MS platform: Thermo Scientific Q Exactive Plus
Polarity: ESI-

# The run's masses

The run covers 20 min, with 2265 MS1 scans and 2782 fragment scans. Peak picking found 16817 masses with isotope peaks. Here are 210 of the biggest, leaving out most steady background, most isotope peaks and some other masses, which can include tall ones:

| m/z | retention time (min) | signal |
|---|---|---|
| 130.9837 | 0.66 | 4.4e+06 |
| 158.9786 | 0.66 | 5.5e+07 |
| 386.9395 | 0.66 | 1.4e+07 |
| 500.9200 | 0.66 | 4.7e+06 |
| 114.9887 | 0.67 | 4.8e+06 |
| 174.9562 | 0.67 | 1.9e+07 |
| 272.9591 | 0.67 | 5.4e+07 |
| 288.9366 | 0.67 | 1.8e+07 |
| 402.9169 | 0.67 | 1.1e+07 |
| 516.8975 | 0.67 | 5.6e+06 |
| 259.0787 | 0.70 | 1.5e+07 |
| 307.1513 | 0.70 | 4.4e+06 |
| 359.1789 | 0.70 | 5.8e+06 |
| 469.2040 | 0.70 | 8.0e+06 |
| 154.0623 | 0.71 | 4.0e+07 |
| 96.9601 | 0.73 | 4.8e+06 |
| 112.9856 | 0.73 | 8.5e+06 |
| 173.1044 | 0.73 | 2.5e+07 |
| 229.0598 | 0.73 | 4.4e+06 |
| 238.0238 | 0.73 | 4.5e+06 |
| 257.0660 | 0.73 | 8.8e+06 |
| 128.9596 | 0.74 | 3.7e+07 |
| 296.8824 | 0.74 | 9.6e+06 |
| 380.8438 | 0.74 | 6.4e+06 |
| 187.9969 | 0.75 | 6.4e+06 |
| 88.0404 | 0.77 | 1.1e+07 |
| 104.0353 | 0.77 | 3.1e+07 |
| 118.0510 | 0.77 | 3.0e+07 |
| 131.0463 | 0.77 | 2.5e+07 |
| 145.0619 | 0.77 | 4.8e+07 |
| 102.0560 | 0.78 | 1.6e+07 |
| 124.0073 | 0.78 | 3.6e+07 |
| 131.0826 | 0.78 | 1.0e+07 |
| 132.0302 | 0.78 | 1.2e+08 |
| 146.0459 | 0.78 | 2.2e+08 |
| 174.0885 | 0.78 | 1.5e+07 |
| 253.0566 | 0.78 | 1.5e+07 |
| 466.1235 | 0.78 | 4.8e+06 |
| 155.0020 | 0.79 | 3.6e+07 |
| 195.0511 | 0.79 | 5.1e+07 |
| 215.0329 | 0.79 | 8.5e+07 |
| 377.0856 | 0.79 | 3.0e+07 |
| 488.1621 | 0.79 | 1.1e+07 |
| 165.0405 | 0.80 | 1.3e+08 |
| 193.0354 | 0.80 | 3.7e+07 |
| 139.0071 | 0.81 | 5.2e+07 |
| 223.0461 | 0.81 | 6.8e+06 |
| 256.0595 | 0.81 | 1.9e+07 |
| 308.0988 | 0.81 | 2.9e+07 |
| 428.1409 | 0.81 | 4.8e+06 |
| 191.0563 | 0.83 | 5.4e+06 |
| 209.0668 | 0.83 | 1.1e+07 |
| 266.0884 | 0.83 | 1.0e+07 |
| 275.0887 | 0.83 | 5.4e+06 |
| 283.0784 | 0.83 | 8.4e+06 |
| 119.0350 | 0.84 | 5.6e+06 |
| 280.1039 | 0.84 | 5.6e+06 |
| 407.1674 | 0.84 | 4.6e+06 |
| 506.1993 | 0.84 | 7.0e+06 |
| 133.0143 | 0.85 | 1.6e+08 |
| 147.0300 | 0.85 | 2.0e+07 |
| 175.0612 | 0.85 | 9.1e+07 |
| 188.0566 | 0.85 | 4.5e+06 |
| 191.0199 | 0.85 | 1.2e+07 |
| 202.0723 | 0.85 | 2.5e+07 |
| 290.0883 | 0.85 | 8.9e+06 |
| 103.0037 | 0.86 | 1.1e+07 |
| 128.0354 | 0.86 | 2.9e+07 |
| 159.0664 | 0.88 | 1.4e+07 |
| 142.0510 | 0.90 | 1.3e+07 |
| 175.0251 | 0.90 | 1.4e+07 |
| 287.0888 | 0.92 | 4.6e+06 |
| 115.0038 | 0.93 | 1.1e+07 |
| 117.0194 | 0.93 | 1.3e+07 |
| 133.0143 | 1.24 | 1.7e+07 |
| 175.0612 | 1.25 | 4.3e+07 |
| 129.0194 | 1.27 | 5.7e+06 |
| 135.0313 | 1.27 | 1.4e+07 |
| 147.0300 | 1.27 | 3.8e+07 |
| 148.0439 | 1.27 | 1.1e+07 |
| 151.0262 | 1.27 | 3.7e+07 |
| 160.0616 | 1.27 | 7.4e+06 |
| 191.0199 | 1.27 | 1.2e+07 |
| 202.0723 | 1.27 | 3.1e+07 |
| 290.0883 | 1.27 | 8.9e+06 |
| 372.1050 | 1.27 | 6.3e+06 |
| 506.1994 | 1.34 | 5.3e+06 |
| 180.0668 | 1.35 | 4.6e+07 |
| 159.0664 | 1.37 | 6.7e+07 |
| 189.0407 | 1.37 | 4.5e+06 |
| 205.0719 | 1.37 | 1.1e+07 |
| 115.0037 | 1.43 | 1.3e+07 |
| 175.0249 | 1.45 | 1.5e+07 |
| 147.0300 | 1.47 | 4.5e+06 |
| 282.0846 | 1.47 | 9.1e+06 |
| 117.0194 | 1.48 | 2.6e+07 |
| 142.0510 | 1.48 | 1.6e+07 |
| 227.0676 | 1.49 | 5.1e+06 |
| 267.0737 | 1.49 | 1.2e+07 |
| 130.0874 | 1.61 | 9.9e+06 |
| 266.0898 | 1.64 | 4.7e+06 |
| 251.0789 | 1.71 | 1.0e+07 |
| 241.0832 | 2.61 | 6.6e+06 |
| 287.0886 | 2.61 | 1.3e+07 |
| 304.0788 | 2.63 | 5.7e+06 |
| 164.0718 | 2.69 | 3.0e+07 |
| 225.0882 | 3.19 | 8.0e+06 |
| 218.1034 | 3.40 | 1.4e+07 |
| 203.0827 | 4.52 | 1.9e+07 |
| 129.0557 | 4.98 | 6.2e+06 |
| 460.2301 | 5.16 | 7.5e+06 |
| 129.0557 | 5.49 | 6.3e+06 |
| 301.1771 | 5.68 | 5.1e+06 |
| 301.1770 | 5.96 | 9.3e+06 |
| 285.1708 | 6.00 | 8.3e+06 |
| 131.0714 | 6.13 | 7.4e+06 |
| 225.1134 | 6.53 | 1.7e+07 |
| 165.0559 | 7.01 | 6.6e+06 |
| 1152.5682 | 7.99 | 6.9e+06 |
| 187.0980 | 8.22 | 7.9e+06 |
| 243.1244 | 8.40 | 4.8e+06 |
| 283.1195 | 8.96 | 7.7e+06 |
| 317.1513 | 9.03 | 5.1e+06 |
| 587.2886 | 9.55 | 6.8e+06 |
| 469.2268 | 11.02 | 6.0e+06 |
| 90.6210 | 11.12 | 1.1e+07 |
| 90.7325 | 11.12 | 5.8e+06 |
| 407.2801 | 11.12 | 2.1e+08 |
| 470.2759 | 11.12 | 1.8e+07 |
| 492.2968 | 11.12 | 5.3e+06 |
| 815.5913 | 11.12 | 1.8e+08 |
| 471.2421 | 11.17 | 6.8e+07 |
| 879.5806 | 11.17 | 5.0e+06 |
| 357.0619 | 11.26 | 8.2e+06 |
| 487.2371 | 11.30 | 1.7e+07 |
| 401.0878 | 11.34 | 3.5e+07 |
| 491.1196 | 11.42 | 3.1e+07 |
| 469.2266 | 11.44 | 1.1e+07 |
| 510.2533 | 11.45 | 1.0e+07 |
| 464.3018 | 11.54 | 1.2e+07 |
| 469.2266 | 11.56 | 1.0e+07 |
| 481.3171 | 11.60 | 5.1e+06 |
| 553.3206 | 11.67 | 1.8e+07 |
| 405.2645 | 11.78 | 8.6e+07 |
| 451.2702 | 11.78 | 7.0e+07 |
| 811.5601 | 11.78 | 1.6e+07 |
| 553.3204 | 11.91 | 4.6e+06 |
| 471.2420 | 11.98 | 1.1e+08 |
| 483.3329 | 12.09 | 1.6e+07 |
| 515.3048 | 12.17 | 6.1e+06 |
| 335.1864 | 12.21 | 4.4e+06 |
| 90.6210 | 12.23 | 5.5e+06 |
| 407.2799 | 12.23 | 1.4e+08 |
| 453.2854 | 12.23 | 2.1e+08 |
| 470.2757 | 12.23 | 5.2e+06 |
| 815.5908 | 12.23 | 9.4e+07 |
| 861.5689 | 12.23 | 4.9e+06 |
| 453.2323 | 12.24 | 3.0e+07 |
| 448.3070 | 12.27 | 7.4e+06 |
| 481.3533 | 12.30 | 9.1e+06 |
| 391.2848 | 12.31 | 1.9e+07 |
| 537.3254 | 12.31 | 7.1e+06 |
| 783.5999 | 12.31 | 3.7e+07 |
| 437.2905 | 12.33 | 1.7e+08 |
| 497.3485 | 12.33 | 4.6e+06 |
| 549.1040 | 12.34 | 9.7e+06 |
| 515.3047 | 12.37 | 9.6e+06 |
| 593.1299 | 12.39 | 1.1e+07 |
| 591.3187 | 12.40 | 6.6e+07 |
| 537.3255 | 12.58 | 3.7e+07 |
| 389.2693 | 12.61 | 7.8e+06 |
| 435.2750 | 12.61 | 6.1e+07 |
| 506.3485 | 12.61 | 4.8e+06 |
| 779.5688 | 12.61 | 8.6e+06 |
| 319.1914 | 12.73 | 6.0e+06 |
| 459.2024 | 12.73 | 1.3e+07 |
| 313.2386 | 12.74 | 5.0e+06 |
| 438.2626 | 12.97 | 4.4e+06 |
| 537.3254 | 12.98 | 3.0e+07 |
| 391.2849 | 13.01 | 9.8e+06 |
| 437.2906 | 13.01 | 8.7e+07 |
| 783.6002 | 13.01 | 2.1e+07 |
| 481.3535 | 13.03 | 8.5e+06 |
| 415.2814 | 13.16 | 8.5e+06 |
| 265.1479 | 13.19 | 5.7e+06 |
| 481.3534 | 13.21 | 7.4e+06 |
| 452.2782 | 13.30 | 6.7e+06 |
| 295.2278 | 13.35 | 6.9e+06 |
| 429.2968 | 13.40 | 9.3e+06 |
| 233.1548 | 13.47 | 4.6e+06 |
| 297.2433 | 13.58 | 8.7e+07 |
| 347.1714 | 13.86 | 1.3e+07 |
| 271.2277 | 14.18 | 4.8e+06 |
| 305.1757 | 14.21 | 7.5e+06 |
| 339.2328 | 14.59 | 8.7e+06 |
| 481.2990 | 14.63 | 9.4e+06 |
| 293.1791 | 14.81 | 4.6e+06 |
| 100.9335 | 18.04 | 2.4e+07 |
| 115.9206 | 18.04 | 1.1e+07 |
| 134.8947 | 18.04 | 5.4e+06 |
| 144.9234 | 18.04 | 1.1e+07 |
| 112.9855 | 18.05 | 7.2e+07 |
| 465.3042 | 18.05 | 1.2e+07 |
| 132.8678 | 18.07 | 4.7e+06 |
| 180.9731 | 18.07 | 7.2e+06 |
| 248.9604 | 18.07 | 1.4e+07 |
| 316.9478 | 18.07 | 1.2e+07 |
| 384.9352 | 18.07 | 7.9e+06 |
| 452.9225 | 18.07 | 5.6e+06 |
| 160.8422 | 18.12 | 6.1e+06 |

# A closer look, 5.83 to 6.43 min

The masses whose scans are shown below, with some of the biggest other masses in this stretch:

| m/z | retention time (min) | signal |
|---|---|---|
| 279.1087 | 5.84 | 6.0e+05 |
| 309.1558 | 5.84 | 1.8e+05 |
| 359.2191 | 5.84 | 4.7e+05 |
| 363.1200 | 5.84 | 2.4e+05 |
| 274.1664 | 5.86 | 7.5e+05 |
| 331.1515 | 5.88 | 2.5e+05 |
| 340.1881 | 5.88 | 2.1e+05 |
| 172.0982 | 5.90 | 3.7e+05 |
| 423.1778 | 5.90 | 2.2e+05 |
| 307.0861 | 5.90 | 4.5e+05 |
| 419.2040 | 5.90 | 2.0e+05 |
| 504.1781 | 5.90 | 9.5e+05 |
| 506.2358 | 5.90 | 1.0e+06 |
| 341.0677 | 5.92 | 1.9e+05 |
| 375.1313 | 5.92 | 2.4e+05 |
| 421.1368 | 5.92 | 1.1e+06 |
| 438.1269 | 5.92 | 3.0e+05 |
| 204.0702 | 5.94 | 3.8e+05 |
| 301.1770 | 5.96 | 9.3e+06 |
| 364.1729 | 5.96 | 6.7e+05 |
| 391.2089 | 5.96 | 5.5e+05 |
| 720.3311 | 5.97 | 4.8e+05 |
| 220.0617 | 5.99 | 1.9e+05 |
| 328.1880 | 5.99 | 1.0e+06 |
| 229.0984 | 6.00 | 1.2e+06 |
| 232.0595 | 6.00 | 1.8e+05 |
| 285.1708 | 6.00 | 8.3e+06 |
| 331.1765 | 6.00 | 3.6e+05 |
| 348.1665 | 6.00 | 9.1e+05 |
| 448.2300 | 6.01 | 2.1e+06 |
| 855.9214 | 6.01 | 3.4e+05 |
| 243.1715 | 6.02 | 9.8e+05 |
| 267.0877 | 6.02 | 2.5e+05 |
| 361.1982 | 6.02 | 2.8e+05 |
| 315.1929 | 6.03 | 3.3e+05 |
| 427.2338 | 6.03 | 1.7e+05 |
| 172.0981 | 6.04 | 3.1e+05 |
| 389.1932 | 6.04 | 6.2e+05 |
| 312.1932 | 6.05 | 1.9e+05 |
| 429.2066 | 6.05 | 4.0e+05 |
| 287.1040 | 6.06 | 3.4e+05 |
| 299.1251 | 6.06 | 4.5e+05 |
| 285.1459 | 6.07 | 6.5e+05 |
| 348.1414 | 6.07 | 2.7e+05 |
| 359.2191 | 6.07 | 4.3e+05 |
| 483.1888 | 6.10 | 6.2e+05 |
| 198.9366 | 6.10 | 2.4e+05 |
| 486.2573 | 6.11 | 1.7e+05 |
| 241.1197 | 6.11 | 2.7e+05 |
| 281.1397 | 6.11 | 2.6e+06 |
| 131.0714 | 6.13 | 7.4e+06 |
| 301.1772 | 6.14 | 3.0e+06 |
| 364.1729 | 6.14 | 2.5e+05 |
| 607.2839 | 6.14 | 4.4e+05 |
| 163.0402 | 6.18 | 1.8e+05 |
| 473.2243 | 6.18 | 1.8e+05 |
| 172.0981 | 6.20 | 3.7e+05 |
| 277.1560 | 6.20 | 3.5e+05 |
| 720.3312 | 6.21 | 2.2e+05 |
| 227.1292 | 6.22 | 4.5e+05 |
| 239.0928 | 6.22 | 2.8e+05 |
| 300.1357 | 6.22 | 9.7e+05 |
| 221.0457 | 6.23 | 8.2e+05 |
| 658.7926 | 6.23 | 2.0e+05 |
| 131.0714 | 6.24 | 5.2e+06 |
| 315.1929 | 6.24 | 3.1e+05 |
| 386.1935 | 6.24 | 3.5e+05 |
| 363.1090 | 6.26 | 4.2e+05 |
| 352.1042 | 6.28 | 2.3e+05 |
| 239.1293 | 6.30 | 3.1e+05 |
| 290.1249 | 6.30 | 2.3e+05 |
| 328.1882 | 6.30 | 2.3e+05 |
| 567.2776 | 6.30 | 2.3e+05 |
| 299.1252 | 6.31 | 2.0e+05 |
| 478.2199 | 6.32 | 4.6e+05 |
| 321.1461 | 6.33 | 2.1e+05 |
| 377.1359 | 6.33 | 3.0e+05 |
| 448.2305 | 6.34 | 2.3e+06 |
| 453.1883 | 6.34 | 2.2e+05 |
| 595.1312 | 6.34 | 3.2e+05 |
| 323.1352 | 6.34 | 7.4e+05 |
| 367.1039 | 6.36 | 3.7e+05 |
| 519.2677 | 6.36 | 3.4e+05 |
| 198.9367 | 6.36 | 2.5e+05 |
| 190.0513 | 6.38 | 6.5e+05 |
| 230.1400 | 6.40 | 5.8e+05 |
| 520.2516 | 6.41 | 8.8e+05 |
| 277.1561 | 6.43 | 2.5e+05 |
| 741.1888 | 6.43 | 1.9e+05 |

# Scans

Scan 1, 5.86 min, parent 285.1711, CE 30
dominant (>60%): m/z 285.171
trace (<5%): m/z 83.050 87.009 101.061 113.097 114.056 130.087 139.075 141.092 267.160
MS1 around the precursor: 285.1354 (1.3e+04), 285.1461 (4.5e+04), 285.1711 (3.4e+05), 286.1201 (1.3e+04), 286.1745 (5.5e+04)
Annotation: Ion formula probably C15H25O5-.

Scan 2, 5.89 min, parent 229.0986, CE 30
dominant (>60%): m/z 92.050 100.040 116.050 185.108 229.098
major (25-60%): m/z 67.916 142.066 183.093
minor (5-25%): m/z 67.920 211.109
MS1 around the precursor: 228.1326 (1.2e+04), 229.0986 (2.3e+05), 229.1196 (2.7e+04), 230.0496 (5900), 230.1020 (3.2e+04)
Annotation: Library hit: Tetrahydroharman-3-carboxylic acid; C13H14N2O2; [M-H]-; CC1NC(C(=O)O)Cc2c1[nH]c1ccccc21. Stereochemistry is not determined.
Peak formulas, by exact mass:
- 229.098 C13H13N2O2- precursor
- 185.108 C12H13N2- loss of CO2
- 183.093 C12H11N2- loss of CH2O2
- 142.066 C10H8N- loss of C3H5NO2
- 116.050 C8H6N- loss of C5H7NO2
- 100.040 C4H6NO2- loss of C9H7N
- 92.050 C6H6N- loss of C7H7NO2

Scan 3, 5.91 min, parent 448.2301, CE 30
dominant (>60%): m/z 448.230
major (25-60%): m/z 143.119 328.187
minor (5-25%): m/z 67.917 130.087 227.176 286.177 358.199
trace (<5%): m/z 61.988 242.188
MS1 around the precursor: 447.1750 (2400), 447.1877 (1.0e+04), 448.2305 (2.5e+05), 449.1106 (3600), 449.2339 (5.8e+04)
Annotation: C19H34N3O9-; most likely C19H35N3O9 as [M-H]-. No structure assigned. Estimated probability 0.95.
Peak formulas, by exact mass:
- 448.230 C19H34N3O9- precursor
- 358.199 C16H28N3O6- loss of C3H6O3
- 328.187 C15H26N3O5- loss of C4H8O4
- 286.177 C13H24N3O4- loss of C6H10O5
- 227.176 C12H23N2O2-
- 143.119 C7H15N2O-
- 130.087 C6H12NO2-

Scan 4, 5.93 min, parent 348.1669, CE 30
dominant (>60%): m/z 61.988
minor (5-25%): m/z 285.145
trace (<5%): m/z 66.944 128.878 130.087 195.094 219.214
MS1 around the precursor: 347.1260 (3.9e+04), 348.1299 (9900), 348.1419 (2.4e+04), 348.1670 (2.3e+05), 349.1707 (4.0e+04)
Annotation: Comes out with scan 1, and the two masses fit one molecule, C15H26O5, as [M-H]- there and [M+NO3]- here. That would make the ion C15H26NO8-.

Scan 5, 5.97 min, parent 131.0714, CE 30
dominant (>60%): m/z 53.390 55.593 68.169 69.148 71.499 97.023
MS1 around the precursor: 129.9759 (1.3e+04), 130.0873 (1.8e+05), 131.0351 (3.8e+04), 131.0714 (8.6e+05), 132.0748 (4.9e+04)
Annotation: Composition C6H11O3-; not identified further. A better scan would help confirm this. Much of the strong signal is not assigned to this ion.

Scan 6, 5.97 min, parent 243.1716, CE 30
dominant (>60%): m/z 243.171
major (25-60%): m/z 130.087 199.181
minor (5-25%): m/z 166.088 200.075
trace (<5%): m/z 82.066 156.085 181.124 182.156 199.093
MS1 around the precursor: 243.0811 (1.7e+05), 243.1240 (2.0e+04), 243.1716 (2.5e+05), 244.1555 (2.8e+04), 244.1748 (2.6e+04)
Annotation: C12H23N2O3-; most likely C12H24N2O3 as [M-H]-. No structure assigned. Estimated probability 0.99.
Peak formulas, by exact mass:
- 243.171 C12H23N2O3- precursor
- 199.181 C11H23N2O- loss of CO2
- 181.124 C11H17O2- loss of CH6N2O
- 166.088 C9H12NO2-
- 130.087 C6H12NO2- loss of C6H11NO
- 82.066 C5H8N- loss of C7H15NO3
Structure candidates for C12H24N2O3 [M-H]-, most likely first:
- H-Leu-Ile-OH, CCC(C)C(NC(=O)C(N)CC(C)C)C(=O)O 7%
- Leucylleucine, CC(C)CC(N)C(=O)NC(CC(C)C)C(=O)O 4%
- something else 89%

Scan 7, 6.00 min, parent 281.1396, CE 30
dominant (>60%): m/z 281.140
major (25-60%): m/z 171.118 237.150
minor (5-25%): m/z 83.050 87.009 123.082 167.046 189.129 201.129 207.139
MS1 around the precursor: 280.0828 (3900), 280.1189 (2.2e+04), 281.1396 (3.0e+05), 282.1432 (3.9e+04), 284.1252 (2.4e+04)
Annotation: C15H21O5-; most likely C15H22O5 as [M-H]-. No structure assigned. Estimated probability 0.96.
Peak formulas, by exact mass:
- 281.140 C15H21O5- precursor
- 237.150 C14H21O3- loss of CO2
- 207.139 C13H19O2- loss of C2H2O3
- 201.129 C14H17O- loss of CH4O4
- 189.129 C13H17O- loss of C2H4O4
- 171.118 C13H15- loss of C2H6O5
- 123.082 C8H11O- loss of C7H10O4
- 87.009 C3H3O3- loss of C12H18O2
- 83.050 C5H7O- loss of C10H14O4
Structure candidates for C15H22O5 [M-H]-, most likely first:
- CC(C=CC1(O)C2(C)COC1(C)CC(O)C2)=CC(=O)O 43%
- CC(C=CC1CC2(CO2)CC(CC(=O)O)O1)=CCCO 9%
- something else 48%

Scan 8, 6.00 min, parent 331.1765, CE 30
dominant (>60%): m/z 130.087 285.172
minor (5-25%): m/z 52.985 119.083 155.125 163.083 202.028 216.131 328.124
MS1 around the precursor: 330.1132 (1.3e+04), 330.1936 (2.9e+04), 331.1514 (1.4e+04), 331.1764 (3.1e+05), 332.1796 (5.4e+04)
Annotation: Appears at about the same time as scan 1, and together they fit one molecule, C15H26O5, as [M-H]- there and [M+HCOO]- here. So this ion is probably C16H27O7-.

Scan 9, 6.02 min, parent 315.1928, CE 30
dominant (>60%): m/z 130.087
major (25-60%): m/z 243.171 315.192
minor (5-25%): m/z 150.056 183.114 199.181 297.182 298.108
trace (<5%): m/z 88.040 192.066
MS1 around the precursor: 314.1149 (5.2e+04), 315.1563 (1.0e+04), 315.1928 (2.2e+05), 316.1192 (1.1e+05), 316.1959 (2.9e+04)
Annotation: C15H27N2O5-; most likely C15H28N2O5 as [M-H]-. No structure assigned. Estimated probability 1.00.
Peak formulas, by exact mass:
- 315.192 C15H27N2O5- precursor
- 297.182 C15H25N2O4- loss of H2O
- 243.171 C12H23N2O3- loss of C3H4O2
- 199.181 C11H23N2O- loss of C4H4O4
- 183.114 C9H15N2O2- loss of C6H12O3
- 150.056 C8H8NO2-
- 130.087 C6H12NO2- loss of C9H15NO3
- 88.040 C3H6NO2-
Structure candidates for C15H28N2O5 [M-H]-, most likely first:
- CC(C)CC(NC(=O)C(CC(C)C)NC(C)C(=O)O)C(=O)O (in silico) 8%
- CCC(C)C(NC(=O)C(NC(C)C(=O)O)C(C)CC)C(=O)O (in silico) 3%
- something else 89%

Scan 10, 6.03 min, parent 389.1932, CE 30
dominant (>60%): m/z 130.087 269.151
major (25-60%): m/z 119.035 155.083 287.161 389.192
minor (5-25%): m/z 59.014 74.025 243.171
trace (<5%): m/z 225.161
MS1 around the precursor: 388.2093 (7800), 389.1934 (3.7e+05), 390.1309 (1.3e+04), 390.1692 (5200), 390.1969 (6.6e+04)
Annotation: Ion formula probably C17H29N2O8-. Estimated probability 0.51.
Peak formulas, by exact mass:
- 389.192 C17H29N2O8- precursor
- 287.161 C13H23N2O5- loss of C4H6O3
- 269.151 C13H21N2O4- loss of C4H8O4
- 243.171 C12H23N2O3- loss of C5H6O5
- 225.161 C12H21N2O2- loss of C5H8O6
- 155.083 C7H11N2O2-
- 130.087 C6H12NO2-
- 119.035 C4H7O4-
- 74.025 C2H4NO2-
- 59.014 C2H3O2-

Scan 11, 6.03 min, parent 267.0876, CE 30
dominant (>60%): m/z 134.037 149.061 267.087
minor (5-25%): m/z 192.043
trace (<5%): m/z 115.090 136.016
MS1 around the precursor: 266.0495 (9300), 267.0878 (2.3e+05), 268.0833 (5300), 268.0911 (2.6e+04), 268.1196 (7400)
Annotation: [M-H]- of C13H16O6; best candidate, uncertain: COc1cc(C=CC(=O)O)ccc1OCC(O)CO. Estimated probability 0.68.
Peak formulas, by exact mass:
- 267.087 C13H15O6- precursor
- 149.061 C9H9O2- loss of C4H6O4
- 134.037 C8H6O2-•
Structure candidates for C13H16O6 [M-H]-, most likely first:
- COc1cc(C=CC(=O)O)ccc1OCC(O)CO 68%
- 1-feruloyl-glycerol, COc1cc(C=CC(=O)OCC(O)CO)ccc1O 3%
- something else 29%

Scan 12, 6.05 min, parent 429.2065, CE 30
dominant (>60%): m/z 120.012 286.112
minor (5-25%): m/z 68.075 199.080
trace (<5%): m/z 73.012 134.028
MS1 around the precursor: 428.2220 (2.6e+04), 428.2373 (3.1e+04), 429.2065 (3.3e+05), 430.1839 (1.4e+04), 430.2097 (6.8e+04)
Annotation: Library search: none. Tentative formulas, best first: C20H33N2O6S- 0.85. If right, neutral C20H34N2O6S, [M-H]-. Under C20H33N2O6S-: fragments: 286.112 C13H20NO4S-, 199.080 C10H15O2S-, 134.028 C4H8NO2S-, 120.012 C3H6NO2S-.

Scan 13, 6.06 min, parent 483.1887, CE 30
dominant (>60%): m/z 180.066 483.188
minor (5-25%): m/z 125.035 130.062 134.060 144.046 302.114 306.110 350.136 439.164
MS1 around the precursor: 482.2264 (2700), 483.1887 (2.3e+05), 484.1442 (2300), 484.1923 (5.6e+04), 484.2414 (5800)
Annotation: Ion formula probably C24H27N4O7-. Estimated probability 0.84.
Peak formulas, by exact mass:
- 483.188 C24H27N4O7- precursor
- 350.136 C16H20N3O6- loss of C8H7NO
- 306.110 C14H16N3O5- loss of C10H11NO2
- 302.114 C15H16N3O4- loss of C9H11NO3
- 180.066 C9H10NO3-
- 144.046 C9H6NO-
- 134.060 C8H8NO-
- 130.062 C4H8N3O2-
- 125.035 C5H5N2O2-

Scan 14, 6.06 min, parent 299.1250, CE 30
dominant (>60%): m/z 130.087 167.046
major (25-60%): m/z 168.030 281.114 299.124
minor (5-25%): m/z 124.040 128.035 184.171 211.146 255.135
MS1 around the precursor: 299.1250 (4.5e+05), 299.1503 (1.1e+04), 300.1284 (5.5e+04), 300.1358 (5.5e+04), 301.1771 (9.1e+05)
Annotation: Composition C13H19N2O6-; not identified further. Estimated probability 0.99.
Peak formulas, by exact mass:
- 299.124 C13H19N2O6- precursor
- 281.114 C13H17N2O5- loss of H2O
- 255.135 C12H19N2O4- loss of CO2
- 211.146 C11H19N2O2- loss of C2O4
- 168.030 C7H6NO4- loss of C6H13NO2
- 167.046 C7H7N2O3- loss of C6H12O3
- 130.087 C6H12NO2- loss of C7H7NO4
- 128.035 C5H6NO3- loss of C8H13NO3
- 124.040 C6H6NO2- loss of C7H13NO4

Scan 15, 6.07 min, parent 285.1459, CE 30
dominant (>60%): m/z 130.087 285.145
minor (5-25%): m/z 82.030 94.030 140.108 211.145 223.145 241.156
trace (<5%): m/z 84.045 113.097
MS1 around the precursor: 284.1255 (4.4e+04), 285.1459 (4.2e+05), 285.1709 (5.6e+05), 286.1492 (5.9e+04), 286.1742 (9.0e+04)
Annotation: C13H21N2O5-; most likely C13H22N2O5 as [M-H]-. No structure assigned. Estimated probability 0.86. Class: Carboxylic acids and derivatives. The spectrum may be mixed.
Peak formulas, by exact mass:
- 285.145 C13H21N2O5- precursor
- 241.156 C12H21N2O3- loss of CO2
- 223.145 C12H19N2O2- loss of CH2O3
- 211.145 C11H19N2O2- loss of C2H2O3
- 140.108 C8H14NO- loss of C5H7NO4
- 130.087 C6H12NO2- loss of C7H9NO3
- 113.097 C7H13O- loss of C6H8N2O4
- 94.030 C5H4NO- loss of C8H17NO4
- 84.045 C4H6NO-
- 82.030 C4H4NO-

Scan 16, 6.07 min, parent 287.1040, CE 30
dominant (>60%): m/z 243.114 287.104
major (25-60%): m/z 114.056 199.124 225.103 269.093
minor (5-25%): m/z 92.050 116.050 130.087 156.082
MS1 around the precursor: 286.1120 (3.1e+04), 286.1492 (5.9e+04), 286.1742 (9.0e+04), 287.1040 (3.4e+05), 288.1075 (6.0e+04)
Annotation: C15H15N2O4-; most likely C15H16N2O4 as [M-H]-. No structure assigned. Estimated probability 0.99.
Peak formulas, by exact mass:
- 287.104 C15H15N2O4- precursor
- 269.093 C15H13N2O3- loss of H2O
- 243.114 C14H15N2O2- loss of CO2
- 225.103 C14H13N2O- loss of CH2O3
- 199.124 C13H15N2- loss of C2O4
- 156.082 C11H10N- loss of C4H5NO4
- 116.050 C8H6N- loss of C7H9NO4
- 114.056 C5H8NO2- loss of C10H7NO2
- 92.050 C6H6N- loss of C9H9NO4
Structure candidates for C15H16N2O4 [M-H]-, most likely first:
- O=C(O)CCC1NC(C(=O)O)Cc2c1[nH]c1ccccc21 35%
- CC1(CC(=O)O)NC(C(=O)O)Cc2c1[nH]c1ccccc21 (in silico) 3%
- something else 62%

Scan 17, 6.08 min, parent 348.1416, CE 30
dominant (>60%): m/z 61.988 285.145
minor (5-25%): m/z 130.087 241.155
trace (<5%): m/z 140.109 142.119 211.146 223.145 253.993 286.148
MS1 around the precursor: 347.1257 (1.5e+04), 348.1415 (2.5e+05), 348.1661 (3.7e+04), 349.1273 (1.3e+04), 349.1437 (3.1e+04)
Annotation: Appears at about the same time as scan 15, and together they fit one molecule, C13H22N2O5, as [M-H]- there and [M+NO3]- here. That would make the ion C13H22N3O8-.
Peak formulas, by exact mass:
- 241.155 C12H21N2O3- loss of CHNO5
- 130.087 C6H12NO2-

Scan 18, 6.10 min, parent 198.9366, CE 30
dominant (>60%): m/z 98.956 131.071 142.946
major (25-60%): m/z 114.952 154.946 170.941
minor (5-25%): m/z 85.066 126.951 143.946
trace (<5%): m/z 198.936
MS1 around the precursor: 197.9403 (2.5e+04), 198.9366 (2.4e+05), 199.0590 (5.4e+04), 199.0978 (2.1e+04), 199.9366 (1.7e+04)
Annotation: Likely inorganic or metal-containing ion. Estimated probability 0.80.

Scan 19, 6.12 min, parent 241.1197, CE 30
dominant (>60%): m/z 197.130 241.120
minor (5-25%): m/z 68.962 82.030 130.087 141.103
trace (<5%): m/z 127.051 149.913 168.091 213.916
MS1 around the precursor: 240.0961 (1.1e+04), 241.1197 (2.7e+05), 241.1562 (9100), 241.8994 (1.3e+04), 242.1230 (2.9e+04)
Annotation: C11H17N2O4-; most likely C11H18N2O4 as [M-H]-. No structure assigned. Estimated probability 0.97.
Peak formulas, by exact mass:
- 241.120 C11H17N2O4- precursor
- 197.130 C10H17N2O2- loss of CO2
- 141.103 C7H13N2O- loss of C4H4O3
- 130.087 C6H12NO2- loss of C5H5NO2
- 127.051 C5H7N2O2- loss of C6H10O2
- 82.030 C4H4NO- loss of C7H13NO3
Structure candidates for C11H18N2O4 [M-H]-, most likely first:
- Pyroglutamylleucine, CC(C)CC(NC(=O)C1CCC(=O)N1)C(=O)O 41%
- PyroglutamylIsoleucine, CCC(C)C(NC(=O)C1CCC(=O)N1)C(=O)O 28%
- 2-[(5-oxopyrrolidine-2-carbonyl)amino]hexanoic acid, CCCCC(NC(=O)C1CCC(=O)N1)C(=O)O 5%
- something else 26%

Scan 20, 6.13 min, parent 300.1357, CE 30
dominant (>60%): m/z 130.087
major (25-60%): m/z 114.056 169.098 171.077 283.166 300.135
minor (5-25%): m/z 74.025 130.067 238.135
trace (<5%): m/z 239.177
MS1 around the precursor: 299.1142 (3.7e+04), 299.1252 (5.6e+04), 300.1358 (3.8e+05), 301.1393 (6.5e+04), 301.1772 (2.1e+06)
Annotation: [M-H]- of C16H19N3O3; probably trp-pro, NC(Cc1c[nH]c2ccccc12)C(=O)N1CCCC1C(=O)O or a near isomer. Estimated probability 0.78.
Peak formulas, by exact mass:
- 300.135 C16H18N3O3- precursor
- 238.135 C15H16N3- loss of CH2O3
- 171.077 C7H11N2O3- loss of C9H7N
- 169.098 C8H13N2O2- loss of C8H5NO
- 130.087 C6H12NO2- loss of C10H6N2O
- 130.067 C9H8N- loss of C7H10N2O3
- 114.056 C5H8NO2- loss of C11H10N2O
- 74.025 C2H4NO2-

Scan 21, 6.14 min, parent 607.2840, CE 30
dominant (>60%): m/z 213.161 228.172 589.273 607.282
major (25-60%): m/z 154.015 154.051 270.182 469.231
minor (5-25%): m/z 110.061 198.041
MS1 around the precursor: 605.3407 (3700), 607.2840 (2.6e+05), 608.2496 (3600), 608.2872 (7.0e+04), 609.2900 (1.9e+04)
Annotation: Level 4: C25H44N4O13 | [M-H]-.
Peak formulas, by exact mass:
- 607.282 C25H43N4O13- precursor
- 589.273 C25H41N4O12- loss of H2O
- 469.231 C21H33N4O8- loss of C4H10O5
- 270.182 C13H24N3O3-
- 228.172 C11H22N3O2-
- 213.161 C11H21N2O2-
- 198.041 C8H8NO5-
- 154.051 C7H8NO3-
- 154.015 C6H4NO4-
- 110.061 C6H8NO-

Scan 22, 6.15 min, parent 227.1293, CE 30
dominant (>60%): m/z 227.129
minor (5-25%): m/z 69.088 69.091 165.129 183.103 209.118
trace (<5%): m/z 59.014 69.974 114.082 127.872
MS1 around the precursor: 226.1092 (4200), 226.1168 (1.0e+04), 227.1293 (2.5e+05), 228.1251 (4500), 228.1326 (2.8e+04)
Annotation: C12H19O4-; most likely C12H20O4 as [M-H]-. No structure assigned. Estimated probability 0.95.
Peak formulas, by exact mass:
- 227.129 C12H19O4- precursor
- 209.118 C12H17O3- loss of H2O
- 183.103 C10H15O3- loss of C2H4O
- 165.129 C11H17O- loss of CH2O3
- 59.014 C2H3O2- loss of C10H16O2

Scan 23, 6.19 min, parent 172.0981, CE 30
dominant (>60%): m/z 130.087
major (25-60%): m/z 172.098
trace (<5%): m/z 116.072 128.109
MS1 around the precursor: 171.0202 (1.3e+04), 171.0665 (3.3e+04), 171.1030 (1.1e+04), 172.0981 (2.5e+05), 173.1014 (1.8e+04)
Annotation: Tentatively N-acetyl-l-leucine, CC(=O)NC(CC(C)C)C(=O)O or a related isomer (C8H15NO3, [M-H]-). Estimated probability 0.52.
Peak formulas, by exact mass:
- 172.098 C8H14NO3- precursor
- 130.087 C6H12NO2- loss of C2H2O
- 128.109 C7H14NO- loss of CO2
- 116.072 C5H10NO2- loss of C3H4O

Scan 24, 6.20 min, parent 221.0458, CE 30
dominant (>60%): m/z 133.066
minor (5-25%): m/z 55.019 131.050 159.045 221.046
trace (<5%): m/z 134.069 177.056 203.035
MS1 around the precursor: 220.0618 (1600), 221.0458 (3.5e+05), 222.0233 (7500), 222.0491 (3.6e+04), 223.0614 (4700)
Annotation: [M-H]- of C11H10O5, probably 2-Succinylbenzoate, O=C(O)CCC(=O)c1ccccc1C(=O)O. Estimated probability 0.74. Class: Organooxygen compounds.
Peak formulas, by exact mass:
- 221.046 C11H9O5- precursor
- 177.056 C10H9O3- loss of CO2
- 159.045 C10H7O2- loss of CH2O3
- 133.066 C9H9O- loss of C2O4
- 131.050 C9H7O- loss of C2H2O4
- 55.019 C3H3O- loss of C8H6O4
Structure candidates for C11H10O5 [M-H]-, most likely first:
- 2-Succinylbenzoate, O=C(O)CCC(=O)c1ccccc1C(=O)O 74%
- something else 26%

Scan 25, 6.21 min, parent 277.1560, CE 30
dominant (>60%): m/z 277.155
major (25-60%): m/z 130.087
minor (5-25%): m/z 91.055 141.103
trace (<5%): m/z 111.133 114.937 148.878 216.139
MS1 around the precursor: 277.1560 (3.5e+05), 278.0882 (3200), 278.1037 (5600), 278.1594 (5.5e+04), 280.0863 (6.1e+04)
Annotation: Tentatively H-Phe-Leu-OH, CC(C)CC(NC(=O)C(N)Cc1ccccc1)C(=O)O or a related isomer (C15H22N2O3, [M-H]-). Estimated probability 0.68.
Peak formulas, by exact mass:
- 277.155 C15H21N2O3- precursor
- 216.139 C14H18NO- loss of CH3NO2
- 141.103 C7H13N2O- loss of C8H8O2
- 130.087 C6H12NO2- loss of C9H9NO
- 91.055 C7H7- loss of C8H14N2O3
Structure candidates for C15H22N2O3 [M-H]-, most likely first:
- H-Phe-Leu-OH, CC(C)CC(NC(=O)C(N)Cc1ccccc1)C(=O)O 9%
- Phenylalanylisoleucine, CCC(C)C(NC(=O)C(N)Cc1ccccc1)C(=O)O 9%
- something else 82%

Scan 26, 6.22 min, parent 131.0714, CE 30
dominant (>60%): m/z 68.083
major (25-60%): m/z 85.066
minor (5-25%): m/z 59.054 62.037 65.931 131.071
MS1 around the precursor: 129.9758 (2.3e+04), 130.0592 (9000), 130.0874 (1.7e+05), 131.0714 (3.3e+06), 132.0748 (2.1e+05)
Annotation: Composition C6H11O3-; not identified further. Much of the strong signal is not assigned to this ion.

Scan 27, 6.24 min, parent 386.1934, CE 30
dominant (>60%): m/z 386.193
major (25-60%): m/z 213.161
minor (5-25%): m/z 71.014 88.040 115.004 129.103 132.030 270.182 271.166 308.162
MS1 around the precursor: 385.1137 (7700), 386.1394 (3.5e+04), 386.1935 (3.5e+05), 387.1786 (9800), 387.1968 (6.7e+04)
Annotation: Ion formula probably C17H28N3O7-. Estimated probability 0.85.
Peak formulas, by exact mass:
- 386.193 C17H28N3O7- precursor
- 308.162 C15H22N3O4- loss of C2H6O3
- 271.166 C13H23N2O4- loss of C4H5NO3
- 270.182 C13H24N3O3- loss of C4H4O4
- 213.161 C11H21N2O2- loss of C6H7NO5
- 132.030 C4H6NO4-
- 129.103 C6H13N2O-
- 115.004 C4H3O4-
- 88.040 C3H6NO2-
- 71.014 C3H3O2-

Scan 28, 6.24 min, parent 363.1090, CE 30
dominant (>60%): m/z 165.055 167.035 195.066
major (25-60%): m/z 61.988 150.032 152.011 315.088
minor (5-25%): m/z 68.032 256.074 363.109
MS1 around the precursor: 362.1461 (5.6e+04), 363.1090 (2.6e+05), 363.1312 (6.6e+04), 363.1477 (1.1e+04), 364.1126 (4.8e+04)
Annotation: Composition C18H19O8-; not identified further. Estimated probability 1.00.
Peak formulas, by exact mass:
- 363.109 C18H19O8- precursor
- 315.088 C17H15O6- loss of CH4O2
- 256.074 C15H12O4-•
- 195.066 C10H11O4- loss of C8H8O4
- 167.035 C8H7O4- loss of C10H12O4
- 165.055 C9H9O3- loss of C9H10O5
- 152.011 C7H4O4-•
- 150.032 C8H6O3-•

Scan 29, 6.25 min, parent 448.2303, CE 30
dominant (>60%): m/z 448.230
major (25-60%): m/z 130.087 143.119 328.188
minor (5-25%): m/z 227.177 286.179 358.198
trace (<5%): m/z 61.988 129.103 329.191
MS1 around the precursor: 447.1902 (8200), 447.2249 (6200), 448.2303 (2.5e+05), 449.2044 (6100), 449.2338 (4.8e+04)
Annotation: C19H34N3O9-; most likely C19H35N3O9 as [M-H]-. No structure assigned. Estimated probability 0.95.
Peak formulas, by exact mass:
- 448.230 C19H34N3O9- precursor
- 358.198 C16H28N3O6- loss of C3H6O3
- 328.188 C15H26N3O5- loss of C4H8O4
- 227.177 C12H23N2O2-
- 143.119 C7H15N2O-
- 130.087 C6H12NO2-
- 129.103 C6H13N2O-

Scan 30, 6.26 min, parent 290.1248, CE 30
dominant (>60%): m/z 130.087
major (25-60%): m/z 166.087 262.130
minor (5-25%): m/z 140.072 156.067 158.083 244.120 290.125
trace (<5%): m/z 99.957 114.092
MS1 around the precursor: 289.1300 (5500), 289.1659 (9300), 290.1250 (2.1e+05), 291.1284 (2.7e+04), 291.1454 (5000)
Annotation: Composition C12H20NO7-; not identified further. Estimated probability 0.96. Class: Carboxylic acids and derivatives.
Peak formulas, by exact mass:
- 290.125 C12H20NO7- precursor
- 262.130 C11H20NO6- loss of CO
- 244.120 C11H18NO5- loss of CH2O2
- 166.087 C9H12NO2- loss of C3H8O5
- 158.083 C7H12NO3- loss of C5H8O4
- 156.067 C7H10NO3- loss of C5H10O4
- 140.072 C7H10NO2- loss of C5H10O5
- 130.087 C6H12NO2- loss of C6H8O5

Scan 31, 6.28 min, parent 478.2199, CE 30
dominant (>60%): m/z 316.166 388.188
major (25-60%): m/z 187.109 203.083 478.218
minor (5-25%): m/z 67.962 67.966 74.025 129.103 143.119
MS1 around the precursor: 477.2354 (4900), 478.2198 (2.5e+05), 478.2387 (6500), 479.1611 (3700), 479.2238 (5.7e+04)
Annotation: C23H32N3O8-; most likely C23H33N3O8 as [M-H]-. No structure assigned. Estimated probability 0.97. Class: Carboxylic acids and derivatives.
Peak formulas, by exact mass:
- 478.218 C23H32N3O8- precursor
- 388.188 C20H26N3O5- loss of C3H6O3
- 316.166 C17H22N3O3- loss of C6H10O5
- 203.083 C11H11N2O2-
- 187.109 C8H15N2O3-
- 143.119 C7H15N2O-
- 129.103 C6H13N2O-
- 74.025 C2H4NO2-

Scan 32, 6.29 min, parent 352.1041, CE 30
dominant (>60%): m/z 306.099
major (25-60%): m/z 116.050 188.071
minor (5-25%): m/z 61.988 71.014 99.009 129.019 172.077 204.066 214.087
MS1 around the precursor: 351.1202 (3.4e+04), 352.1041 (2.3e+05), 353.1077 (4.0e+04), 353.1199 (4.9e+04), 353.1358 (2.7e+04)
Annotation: Composition C16H18NO8-; not identified further. Estimated probability 0.99.
Peak formulas, by exact mass:
- 306.099 C15H16NO6- loss of CH2O2
- 214.087 C13H12NO2- loss of C3H6O6
- 204.066 C11H10NO3- loss of C5H8O5
- 188.071 C11H10NO2- loss of C5H8O6
- 172.077 C11H10NO- loss of C5H8O7
- 129.019 C5H5O4-
- 116.050 C8H6N-
- 99.009 C4H3O3-
- 71.014 C3H3O2-

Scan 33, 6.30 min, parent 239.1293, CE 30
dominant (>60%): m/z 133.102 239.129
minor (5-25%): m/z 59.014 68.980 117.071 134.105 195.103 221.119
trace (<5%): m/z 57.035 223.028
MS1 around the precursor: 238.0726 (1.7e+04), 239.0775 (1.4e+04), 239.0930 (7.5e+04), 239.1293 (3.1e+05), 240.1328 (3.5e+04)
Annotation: C13H19O4-; most likely C13H20O4 as [M-H]-. No structure assigned. Estimated probability 0.96.
Peak formulas, by exact mass:
- 239.129 C13H19O4- precursor
- 221.119 C13H17O3- loss of H2O
- 195.103 C11H15O3- loss of C2H4O
- 133.102 C10H13- loss of C3H6O4
- 117.071 C9H9- loss of C4H10O4
- 59.014 C2H3O2- loss of C11H16O2
- 57.035 C3H5O- loss of C10H14O3

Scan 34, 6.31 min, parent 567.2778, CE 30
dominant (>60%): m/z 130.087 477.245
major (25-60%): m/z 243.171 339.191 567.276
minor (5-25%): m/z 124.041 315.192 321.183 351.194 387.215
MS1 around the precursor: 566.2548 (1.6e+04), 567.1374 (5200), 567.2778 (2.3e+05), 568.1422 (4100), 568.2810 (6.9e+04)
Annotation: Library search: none. No formula scored well. Losses from the precursor: C6H12O6 to 387.215, C12H20O10 to 243.171.

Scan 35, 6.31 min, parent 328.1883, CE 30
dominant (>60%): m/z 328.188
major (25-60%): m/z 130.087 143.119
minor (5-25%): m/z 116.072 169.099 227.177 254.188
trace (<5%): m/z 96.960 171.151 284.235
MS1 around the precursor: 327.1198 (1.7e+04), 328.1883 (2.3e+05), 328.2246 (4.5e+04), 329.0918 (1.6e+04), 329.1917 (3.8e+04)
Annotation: Composition C15H26N3O5-; not identified further. Estimated probability 1.00.
Peak formulas, by exact mass:
- 328.188 C15H26N3O5- precursor
- 254.188 C13H24N3O2- loss of C2H2O3
- 227.177 C12H23N2O2- loss of C3H3NO3
- 169.099 C8H13N2O2- loss of C7H13NO3
- 143.119 C7H15N2O- loss of C8H11NO4
- 130.087 C6H12NO2- loss of C9H14N2O3
- 116.072 C5H10NO2-

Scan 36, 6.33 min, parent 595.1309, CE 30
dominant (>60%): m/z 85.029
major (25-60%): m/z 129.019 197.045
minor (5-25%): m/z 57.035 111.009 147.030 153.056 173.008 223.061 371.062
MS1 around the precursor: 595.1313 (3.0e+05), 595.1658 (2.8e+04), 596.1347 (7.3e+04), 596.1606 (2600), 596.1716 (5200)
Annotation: C26H27O16-; most likely C26H28O16 as [M-H]-. No structure assigned. Estimated probability 1.00.
Peak formulas, by exact mass:
- 371.062 C15H15O11-
- 223.061 C11H11O5-
- 197.045 C9H9O5-
- 173.008 C6H5O6-
- 153.056 C8H9O3-
- 147.030 C5H7O5-
- 129.019 C5H5O4-
- 111.009 C5H3O3-
- 85.029 C4H5O2-
- 57.035 C3H5O-
Structure candidates for C26H28O16 [M-H]-, most likely first:
- COc1cc(C=CC(=O)OC(C(=O)O)C(O)C(O)C(OC(=O)c2cc(OC)c(O)c(OC)c2)C(=O)O)cc(OC)c1O (in silico) 12%
- something else 88%

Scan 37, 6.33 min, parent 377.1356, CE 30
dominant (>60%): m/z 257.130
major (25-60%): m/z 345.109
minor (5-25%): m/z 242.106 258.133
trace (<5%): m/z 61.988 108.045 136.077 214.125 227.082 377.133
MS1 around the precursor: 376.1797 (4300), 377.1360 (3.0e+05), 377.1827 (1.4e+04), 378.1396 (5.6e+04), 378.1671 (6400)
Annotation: Ion formula probably C18H21N2O7-. Estimated probability 0.66.
Peak formulas, by exact mass:
- 377.133 C18H21N2O7- precursor
- 345.109 C17H17N2O6- loss of CH4O
- 257.130 C15H17N2O2- loss of C3H4O5
- 242.106 C14H14N2O2-•
- 227.082 C13H11N2O2- loss of C5H10O5

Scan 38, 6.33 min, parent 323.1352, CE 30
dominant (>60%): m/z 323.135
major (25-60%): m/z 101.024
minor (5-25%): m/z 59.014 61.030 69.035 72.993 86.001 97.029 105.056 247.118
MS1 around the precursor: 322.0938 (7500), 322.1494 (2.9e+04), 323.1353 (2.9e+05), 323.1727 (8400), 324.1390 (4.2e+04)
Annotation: Composition C13H23O9-; not identified further. Estimated probability 0.99.
Peak formulas, by exact mass:
- 323.135 C13H23O9- precursor
- 247.118 C11H19O6- loss of C2H4O3
- 105.056 C4H9O3-
- 101.024 C4H5O3-
- 97.029 C5H5O2-
- 72.993 C2HO3-
- 69.035 C4H5O-
- 61.030 C2H5O2-
- 59.014 C2H3O2-

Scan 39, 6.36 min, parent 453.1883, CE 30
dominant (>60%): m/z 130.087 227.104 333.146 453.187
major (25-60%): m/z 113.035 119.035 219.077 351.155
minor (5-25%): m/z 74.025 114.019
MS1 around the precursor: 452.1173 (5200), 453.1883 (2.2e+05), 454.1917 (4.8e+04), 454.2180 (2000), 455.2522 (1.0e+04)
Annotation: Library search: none. Tentative formulas, best first: C21H29N2O9- 0.80. If right, neutral C21H30N2O9, [M-H]-. Under C21H29N2O9-: fragments: 351.155 C17H23N2O6-, 333.146 C17H21N2O5-, 227.104 C10H15N2O4-, 219.077 C11H11N2O3-, 130.087 C6H12NO2-, 119.035 C4H7O4-, 114.019 C4H4NO3-, 113.035 C4H5N2O2-, 74.025 C2H4NO2-.

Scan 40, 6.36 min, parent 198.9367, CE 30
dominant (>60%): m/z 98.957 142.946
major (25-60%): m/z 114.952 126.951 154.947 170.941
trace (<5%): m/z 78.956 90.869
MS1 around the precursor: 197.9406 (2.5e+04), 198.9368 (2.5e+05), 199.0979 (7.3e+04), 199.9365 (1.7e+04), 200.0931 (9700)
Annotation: Likely inorganic or metal-containing ion. Estimated probability 0.80.

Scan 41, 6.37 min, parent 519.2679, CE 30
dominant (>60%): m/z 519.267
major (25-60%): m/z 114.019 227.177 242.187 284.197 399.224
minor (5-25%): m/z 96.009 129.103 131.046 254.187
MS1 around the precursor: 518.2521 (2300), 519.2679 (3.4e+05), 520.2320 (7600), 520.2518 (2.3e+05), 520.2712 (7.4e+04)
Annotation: Ion formula probably C22H39N4O10-. Estimated probability 0.75.
Peak formulas, by exact mass:
- 519.267 C22H39N4O10- precursor
- 284.197 C14H26N3O3-
- 254.187 C13H24N3O2-
- 242.187 C12H24N3O2-
- 227.177 C12H23N2O2-
- 131.046 C4H7N2O3-
- 129.103 C6H13N2O-
- 114.019 C4H4NO3-
- 96.009 C4H2NO2-

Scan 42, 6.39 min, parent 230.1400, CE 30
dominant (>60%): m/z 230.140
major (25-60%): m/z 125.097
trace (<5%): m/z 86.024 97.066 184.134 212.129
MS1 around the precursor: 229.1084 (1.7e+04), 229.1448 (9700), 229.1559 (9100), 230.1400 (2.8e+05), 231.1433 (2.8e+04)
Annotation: Composition C11H20NO4-; not identified further. Estimated probability 1.00.
Peak formulas, by exact mass:
- 230.140 C11H20NO4- precursor
- 212.129 C11H18NO3- loss of H2O
- 184.134 C10H18NO2- loss of CH2O2
- 125.097 C8H13O- loss of C3H7NO3
- 97.066 C6H9O- loss of C5H11NO3
- 86.024 C3H4NO2- loss of C8H16O2

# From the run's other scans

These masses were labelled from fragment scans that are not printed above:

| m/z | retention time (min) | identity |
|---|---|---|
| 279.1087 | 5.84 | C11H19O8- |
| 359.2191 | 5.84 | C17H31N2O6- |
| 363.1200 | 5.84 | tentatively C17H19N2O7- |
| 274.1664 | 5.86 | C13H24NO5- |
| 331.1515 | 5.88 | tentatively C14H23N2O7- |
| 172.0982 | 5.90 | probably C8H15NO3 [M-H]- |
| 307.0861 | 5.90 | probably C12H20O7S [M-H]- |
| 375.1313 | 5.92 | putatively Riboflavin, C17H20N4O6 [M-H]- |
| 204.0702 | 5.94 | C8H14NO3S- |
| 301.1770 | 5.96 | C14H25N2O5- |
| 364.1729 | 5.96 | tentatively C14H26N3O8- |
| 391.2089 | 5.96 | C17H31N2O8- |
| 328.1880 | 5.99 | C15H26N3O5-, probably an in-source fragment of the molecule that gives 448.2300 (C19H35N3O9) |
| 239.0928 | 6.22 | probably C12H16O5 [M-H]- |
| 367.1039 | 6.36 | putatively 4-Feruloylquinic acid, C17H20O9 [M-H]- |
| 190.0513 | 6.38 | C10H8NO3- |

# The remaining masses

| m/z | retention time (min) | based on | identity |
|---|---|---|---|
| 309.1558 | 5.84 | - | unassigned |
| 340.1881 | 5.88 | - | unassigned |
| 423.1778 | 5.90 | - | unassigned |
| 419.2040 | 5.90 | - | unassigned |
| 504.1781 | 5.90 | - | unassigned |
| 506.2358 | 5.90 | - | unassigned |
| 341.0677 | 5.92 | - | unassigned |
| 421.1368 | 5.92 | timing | probably [M+HCOO]- of the molecule that gives 375.1313 (putatively Riboflavin) |
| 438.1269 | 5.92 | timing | probably [M+NO3]- of the molecule that gives 375.1313 (putatively Riboflavin) |
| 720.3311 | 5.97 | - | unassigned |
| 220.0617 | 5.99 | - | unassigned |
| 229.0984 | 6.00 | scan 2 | putatively Tetrahydroharman-3-carboxylic acid, C13H14N2O2 [M-H]- |
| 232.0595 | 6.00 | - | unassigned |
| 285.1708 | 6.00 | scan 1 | tentatively C15H25O5-, which with 331.1765 and 348.1665 fits [M-H]- of C15H26O5 |
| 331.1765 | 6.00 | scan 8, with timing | probably [M+HCOO]- of the molecule that gives 285.1708 (tentatively C15H26O5) |
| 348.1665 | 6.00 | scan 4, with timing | probably [M+NO3]- of the molecule that gives 285.1708 (tentatively C15H26O5) |
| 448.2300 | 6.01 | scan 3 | probably C19H35N3O9 [M-H]- |
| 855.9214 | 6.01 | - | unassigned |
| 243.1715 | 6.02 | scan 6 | probably C12H24N2O3 [M-H]- |
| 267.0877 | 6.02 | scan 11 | tentatively COc1cc(C=CC(=O)O)ccc1OCC(O)CO, C13H16O6 [M-H]- |
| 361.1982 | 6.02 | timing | probably [M+HCOO]- of the molecule that gives 315.1929 (C15H28N2O5) |
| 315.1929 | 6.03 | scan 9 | probably C15H28N2O5 [M-H]- |
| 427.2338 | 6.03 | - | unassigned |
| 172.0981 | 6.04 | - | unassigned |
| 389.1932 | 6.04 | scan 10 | tentatively C17H29N2O8- |
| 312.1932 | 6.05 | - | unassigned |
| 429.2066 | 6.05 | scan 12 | unassigned |
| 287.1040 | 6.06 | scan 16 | probably C15H16N2O4 [M-H]- |
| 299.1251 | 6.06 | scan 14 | C13H19N2O6- |
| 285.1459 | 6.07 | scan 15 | probably C13H22N2O5 [M-H]- (the spectrum may be mixed) |
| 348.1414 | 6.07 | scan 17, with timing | probably [M+NO3]- of the molecule that gives 285.1459 (C13H22N2O5) |
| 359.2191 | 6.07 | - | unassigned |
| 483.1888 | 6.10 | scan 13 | tentatively C24H27N4O7- |
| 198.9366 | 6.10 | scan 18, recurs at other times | probably an inorganic or metal-containing ion (perhaps background, or a peak's tail) |
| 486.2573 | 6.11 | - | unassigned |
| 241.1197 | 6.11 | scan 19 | probably C11H18N2O4 [M-H]- |
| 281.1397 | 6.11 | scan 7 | probably C15H22O5 [M-H]- |
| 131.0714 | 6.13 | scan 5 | probably C6H11O3- (the spectrum may be mixed) |
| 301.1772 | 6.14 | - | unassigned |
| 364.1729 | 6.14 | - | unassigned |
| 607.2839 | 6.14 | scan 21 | probably C25H44N4O13 [M-H]- |
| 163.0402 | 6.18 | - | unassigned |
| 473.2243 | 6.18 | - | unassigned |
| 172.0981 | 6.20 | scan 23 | tentatively N-acetyl-l-leucine or an isomer, C8H15NO3 [M-H]- |
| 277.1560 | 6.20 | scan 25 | tentatively H-Phe-Leu-OH or an isomer, C15H22N2O3 [M-H]- |
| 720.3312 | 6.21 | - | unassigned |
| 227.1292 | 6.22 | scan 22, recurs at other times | probably C12H20O4 [M-H]- (perhaps background, or a peak's tail) |
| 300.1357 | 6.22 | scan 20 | likely trp-pro or an isomer, C16H19N3O3 [M-H]- |
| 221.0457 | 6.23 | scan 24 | likely 2-Succinylbenzoate, C11H10O5 [M-H]- |
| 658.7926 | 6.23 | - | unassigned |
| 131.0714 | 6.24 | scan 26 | probably C6H11O3- (the spectrum may be mixed) |
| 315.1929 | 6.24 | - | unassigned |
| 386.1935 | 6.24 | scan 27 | tentatively C17H28N3O7- |
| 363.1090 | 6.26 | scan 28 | C18H19O8- |
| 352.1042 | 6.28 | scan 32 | C16H18NO8- |
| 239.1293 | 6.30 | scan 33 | probably C13H20O4 [M-H]- |
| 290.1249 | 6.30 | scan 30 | C12H20NO7- |
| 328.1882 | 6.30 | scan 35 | C15H26N3O5- |
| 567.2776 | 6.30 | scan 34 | unassigned |
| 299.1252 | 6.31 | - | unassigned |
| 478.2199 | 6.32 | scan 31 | probably C23H33N3O8 [M-H]- |
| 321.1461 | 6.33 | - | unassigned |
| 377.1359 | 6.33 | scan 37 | tentatively C18H21N2O7- |
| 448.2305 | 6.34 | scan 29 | probably C19H35N3O9 [M-H]- |
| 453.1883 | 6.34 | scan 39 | unassigned |
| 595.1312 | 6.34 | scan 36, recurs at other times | probably C26H28O16 [M-H]- (perhaps background, or a peak's tail) |
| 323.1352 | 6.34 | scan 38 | C13H23O9- |
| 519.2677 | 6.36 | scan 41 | tentatively C22H39N4O10- |
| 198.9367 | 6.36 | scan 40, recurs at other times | probably an inorganic or metal-containing ion (perhaps background, or a peak's tail) |
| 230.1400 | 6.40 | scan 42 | C11H20NO4- |
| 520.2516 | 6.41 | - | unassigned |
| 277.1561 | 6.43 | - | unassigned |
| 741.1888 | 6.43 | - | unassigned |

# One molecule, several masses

- At 5.92 min, 3 masses probably come from one molecule, putatively Riboflavin (C17H20N4O6): 375.1313 [M-H]-, 421.1368 [M+HCOO]- and 438.1269 [M+NO3]-.
- At 6.00 min, 3 masses probably come from one molecule, C15H26O5: 285.1708 [M-H]-, 331.1765 [M+HCOO]- and 348.1665 [M+NO3]-.
- At 6.01 min, 2 masses probably come from one molecule, C19H35N3O9: 448.2300 [M-H]- and 328.1880 fragment.
- At 6.03 min, 2 masses probably come from one molecule, C15H28N2O5: 315.1929 [M-H]- and 361.1982 [M+HCOO]-.
- At 6.07 min, 2 masses probably come from one molecule, C13H22N2O5: 285.1459 [M-H]- and 348.1414 [M+NO3]-.